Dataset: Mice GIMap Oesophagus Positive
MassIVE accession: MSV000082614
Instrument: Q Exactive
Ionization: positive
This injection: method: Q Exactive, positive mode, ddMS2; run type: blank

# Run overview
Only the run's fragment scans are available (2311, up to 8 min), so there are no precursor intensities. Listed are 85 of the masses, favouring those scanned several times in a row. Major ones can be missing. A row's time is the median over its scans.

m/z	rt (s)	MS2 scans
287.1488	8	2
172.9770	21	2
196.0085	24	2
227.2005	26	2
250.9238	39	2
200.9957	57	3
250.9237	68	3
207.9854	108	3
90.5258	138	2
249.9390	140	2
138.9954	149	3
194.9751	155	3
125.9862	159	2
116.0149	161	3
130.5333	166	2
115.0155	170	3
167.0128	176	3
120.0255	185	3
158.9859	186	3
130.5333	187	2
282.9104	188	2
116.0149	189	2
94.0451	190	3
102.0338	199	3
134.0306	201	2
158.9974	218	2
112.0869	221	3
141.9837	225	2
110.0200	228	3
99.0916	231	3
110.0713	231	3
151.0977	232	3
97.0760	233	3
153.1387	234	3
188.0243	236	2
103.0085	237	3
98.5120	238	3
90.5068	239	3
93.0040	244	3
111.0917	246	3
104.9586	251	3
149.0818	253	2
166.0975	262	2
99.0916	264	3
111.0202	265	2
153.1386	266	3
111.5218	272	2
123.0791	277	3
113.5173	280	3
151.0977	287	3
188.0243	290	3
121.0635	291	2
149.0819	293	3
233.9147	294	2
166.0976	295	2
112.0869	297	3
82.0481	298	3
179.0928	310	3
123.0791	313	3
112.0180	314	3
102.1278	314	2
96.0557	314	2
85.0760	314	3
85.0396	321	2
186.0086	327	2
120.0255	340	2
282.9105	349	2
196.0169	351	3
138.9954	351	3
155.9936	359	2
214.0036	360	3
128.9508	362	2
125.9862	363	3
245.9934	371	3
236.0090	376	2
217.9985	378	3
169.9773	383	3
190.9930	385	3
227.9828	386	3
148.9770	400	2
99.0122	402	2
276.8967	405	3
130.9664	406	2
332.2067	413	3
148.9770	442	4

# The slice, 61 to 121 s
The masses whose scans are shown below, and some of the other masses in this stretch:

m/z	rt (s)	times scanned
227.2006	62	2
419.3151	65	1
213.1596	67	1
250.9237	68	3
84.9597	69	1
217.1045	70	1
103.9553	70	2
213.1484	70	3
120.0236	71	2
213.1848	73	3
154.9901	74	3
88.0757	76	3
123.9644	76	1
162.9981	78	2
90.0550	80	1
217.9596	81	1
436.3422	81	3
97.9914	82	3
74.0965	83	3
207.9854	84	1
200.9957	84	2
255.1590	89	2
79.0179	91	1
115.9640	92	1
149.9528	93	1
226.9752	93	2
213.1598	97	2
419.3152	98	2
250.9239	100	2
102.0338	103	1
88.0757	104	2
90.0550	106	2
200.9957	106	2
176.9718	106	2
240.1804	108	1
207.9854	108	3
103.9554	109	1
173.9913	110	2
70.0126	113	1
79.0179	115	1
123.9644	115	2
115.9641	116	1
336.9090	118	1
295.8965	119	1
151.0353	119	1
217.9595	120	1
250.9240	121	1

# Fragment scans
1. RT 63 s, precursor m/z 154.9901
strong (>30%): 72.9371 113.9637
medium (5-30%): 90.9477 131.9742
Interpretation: Reads as inorganic or metal-containing ion.

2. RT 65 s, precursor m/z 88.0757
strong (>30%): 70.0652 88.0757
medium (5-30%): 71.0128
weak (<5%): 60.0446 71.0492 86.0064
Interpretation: Ion formula C4H10NO+; adduct and structure open. A better scan would help confirm this.
Peak assignments: 88.0757 = precursor; 71.0492 = C4H7O+ (NH3 lost); 70.0652 = C4H8N+ (H2O lost); 60.0446 = C2H6NO+ (C2H4 lost)

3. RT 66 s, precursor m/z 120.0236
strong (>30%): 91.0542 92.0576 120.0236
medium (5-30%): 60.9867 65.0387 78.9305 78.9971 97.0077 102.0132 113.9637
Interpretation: Mass differences fit H2O to 102.0132.

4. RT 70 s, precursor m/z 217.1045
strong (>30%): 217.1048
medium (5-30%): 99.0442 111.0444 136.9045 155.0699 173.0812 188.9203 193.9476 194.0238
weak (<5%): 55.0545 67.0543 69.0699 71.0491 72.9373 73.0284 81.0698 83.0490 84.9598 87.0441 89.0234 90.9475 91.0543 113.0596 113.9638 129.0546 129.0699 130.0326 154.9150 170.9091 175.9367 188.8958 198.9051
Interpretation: Best ion formula, uncertain: C8H18NaO5+. A better scan would help confirm this.

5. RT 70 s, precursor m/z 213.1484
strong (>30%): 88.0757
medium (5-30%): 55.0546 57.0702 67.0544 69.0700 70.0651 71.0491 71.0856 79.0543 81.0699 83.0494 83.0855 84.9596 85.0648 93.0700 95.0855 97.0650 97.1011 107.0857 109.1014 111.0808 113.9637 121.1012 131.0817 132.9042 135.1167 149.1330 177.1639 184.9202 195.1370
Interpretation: Ion formula C12H21O3+; adduct and structure open.
Peak assignments: 195.1370 = C12H19O2+ (H2O lost); 149.1330 = C11H17+ (CH2O2 + H2O lost); 135.1167 = C10H15+ (C2H6O3 lost); 121.1012 = C9H13+ (C3H8O3 lost); 111.0808 = C7H11O+; 109.1014 = C8H13+; 107.0857 = C8H11+; 97.1011 = C7H13+; 97.0650 = C6H9O+; 95.0855 = C7H11+; 93.0700 = C7H9+; 85.0648 = C5H9O+; 83.0855 = C6H11+; 83.0494 = C5H7O+; 81.0699 = C6H9+; 79.0543 = C6H7+; 71.0856 = C5H11+; 71.0491 = C4H7O+; 69.0700 = C5H9+; 67.0544 = C5H7+; 57.0702 = C4H9+; 55.0546 = C4H7+

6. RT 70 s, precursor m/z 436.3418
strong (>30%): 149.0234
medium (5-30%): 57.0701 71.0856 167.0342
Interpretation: C26H46NO4+; most likely C26H42O4 as [M+NH4]+. No structure assigned. Class: Benzene and substituted derivatives.
Peak assignments: 167.0342 = C8H7O4+; 149.0234 = C8H5O3+; 71.0856 = C5H11+; 57.0701 = C4H9+
Ranked candidates for C26H42O4 [M+NH4]+: 11% Dinonyl phthalate, CCCCCCCCCOC(=O)c1ccccc1C(=O)OCCCCCCCCC; 5% Octyl decyl phthalate, CCCCCCCCCCOC(=O)c1ccccc1C(=O)OCCCCCCCC; 4% 1-O-heptyl 2-O-undecyl benzene-1,2-dicarboxylate, CCCCCCCCCCCOC(=O)c1ccccc1C(=O)OCCCCCCC; 3% bis(2-ethylheptyl) benzene-1,2-dicarboxylate, CCCCCC(CC)COC(=O)c1ccccc1C(=O)OCC(CC)CCCCC; 77% something else

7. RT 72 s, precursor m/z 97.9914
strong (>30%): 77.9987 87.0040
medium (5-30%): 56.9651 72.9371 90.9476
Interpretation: Likely magnesium adduct ion: MgC2H4NS+.

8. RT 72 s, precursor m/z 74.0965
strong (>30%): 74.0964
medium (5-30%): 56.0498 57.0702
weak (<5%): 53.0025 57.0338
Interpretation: Ion formula C4H12N+; adduct and structure open. Class: Organonitrogen compounds.
Peak assignments: 74.0964 = precursor; 57.0702 = C4H9+ (NH3 lost)

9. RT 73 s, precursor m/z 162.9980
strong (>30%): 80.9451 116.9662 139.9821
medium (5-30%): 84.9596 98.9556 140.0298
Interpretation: Reads as inorganic or metal-containing ion.

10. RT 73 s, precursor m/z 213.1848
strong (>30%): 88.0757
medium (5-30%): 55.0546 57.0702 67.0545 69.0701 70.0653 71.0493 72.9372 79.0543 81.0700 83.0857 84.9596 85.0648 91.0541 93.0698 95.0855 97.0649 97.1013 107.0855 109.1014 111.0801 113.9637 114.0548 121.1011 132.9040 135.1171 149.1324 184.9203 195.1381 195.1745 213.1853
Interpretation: Ion formula C13H25O2+; adduct and structure open.
Peak assignments: 213.1853 = precursor; 195.1745 = C13H23O+ (H2O lost); 149.1324 = C11H17+; 135.1171 = C10H15+; 111.0801 = C7H11O+; 109.1014 = C8H13+; 107.0855 = C8H11+; 97.1013 = C7H13+; 97.0649 = C6H9O+; 95.0855 = C7H11+; 93.0698 = C7H9+; 91.0541 = C7H7+; 85.0648 = C5H9O+; 83.0857 = C6H11+; 81.0700 = C6H9+; 79.0543 = C6H7+; 71.0493 = C4H7O+; 69.0701 = C5H9+; 67.0545 = C5H7+; 57.0702 = C4H9+; 55.0546 = C4H7+

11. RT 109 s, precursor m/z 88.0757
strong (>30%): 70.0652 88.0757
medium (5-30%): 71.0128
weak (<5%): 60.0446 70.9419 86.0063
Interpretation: C4H10NO+; most likely C4H9NO as [M+H]+. No structure assigned. A better scan would help confirm this.
Peak assignments: 88.0757 = precursor; 70.0652 = C4H8N+ (H2O lost); 60.0446 = C2H6NO+ (C2H4 lost)
Ranked candidates for C4H9NO [M+H]+: 8% 2-(1-Aziridinyl)ethanol, OCCN1CC1; 4% pyrrolidin-3-ol, OC1CCNC1; 88% something else

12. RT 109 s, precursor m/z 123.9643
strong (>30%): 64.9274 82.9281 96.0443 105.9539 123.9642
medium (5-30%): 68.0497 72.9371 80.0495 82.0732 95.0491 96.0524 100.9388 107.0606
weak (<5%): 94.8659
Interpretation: Mass differences fit H2O to 105.9539.

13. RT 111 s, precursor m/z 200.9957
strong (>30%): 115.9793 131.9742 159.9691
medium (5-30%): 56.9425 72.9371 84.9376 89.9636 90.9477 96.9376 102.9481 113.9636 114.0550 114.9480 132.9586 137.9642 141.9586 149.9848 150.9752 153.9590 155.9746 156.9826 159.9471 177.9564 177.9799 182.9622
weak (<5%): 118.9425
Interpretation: Reads as inorganic or metal-containing ion.

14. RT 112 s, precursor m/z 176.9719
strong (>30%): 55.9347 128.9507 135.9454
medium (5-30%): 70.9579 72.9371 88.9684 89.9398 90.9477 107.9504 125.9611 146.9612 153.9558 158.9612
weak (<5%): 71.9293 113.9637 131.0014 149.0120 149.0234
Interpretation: Reads as inorganic or metal-containing ion.

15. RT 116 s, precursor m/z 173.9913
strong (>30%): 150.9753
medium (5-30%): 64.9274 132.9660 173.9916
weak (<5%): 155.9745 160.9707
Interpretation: Reads as inorganic or metal-containing ion.

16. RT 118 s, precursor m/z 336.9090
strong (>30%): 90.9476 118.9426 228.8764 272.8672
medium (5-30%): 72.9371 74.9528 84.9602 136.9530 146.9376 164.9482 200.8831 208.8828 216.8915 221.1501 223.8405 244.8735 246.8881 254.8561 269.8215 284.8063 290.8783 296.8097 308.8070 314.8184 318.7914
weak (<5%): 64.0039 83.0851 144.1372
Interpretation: Reads as inorganic or metal-containing ion.

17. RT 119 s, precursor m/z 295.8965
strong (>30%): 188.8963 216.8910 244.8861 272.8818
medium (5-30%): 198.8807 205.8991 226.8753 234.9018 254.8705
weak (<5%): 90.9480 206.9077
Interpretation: Reads as inorganic or metal-containing ion.

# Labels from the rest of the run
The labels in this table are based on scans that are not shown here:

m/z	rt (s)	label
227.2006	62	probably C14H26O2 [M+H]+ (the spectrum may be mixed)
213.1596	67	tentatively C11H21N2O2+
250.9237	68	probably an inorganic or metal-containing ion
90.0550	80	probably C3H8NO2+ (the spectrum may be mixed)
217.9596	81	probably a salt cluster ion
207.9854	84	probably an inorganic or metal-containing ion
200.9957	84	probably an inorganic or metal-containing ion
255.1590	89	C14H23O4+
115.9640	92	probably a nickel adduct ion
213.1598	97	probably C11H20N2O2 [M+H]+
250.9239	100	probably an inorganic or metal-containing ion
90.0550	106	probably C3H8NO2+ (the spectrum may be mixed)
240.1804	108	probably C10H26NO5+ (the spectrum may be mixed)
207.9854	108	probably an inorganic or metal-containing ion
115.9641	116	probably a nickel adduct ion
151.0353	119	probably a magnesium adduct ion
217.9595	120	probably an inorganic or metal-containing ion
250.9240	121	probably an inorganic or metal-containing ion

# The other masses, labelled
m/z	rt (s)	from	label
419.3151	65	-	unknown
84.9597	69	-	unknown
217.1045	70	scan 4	tentatively C8H18NaO5+
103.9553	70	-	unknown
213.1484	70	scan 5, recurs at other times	C12H21O3+ (perhaps background, or a peak's tail)
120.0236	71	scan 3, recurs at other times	unknown (perhaps background, or a peak's tail)
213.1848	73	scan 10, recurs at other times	C13H25O2+ (perhaps background, or a peak's tail)
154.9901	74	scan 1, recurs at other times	probably an inorganic or metal-containing ion (perhaps background, or a peak's tail)
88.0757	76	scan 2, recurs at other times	probably C4H10NO+ (perhaps background, or a peak's tail)
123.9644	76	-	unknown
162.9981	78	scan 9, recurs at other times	probably an inorganic or metal-containing ion (perhaps background, or a peak's tail)
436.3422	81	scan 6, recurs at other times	probably C26H42O4 [M+NH4]+ (perhaps background, or a peak's tail)
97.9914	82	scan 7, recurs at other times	probably a magnesium adduct ion (perhaps background, or a peak's tail)
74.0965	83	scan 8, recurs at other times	C4H12N+ (perhaps background, or a peak's tail)
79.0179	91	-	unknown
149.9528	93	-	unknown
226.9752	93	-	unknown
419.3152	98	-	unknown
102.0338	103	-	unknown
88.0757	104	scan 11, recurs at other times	probably C4H9NO [M+H]+ (perhaps background, or a peak's tail)
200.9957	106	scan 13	probably an inorganic or metal-containing ion
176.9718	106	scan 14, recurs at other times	probably an inorganic or metal-containing ion (perhaps background, or a peak's tail)
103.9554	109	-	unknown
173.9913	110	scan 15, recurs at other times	probably an inorganic or metal-containing ion (perhaps background, or a peak's tail)
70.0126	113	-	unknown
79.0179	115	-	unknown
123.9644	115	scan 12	unknown
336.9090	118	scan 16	probably an inorganic or metal-containing ion
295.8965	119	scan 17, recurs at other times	probably an inorganic or metal-containing ion (perhaps background, or a peak's tail)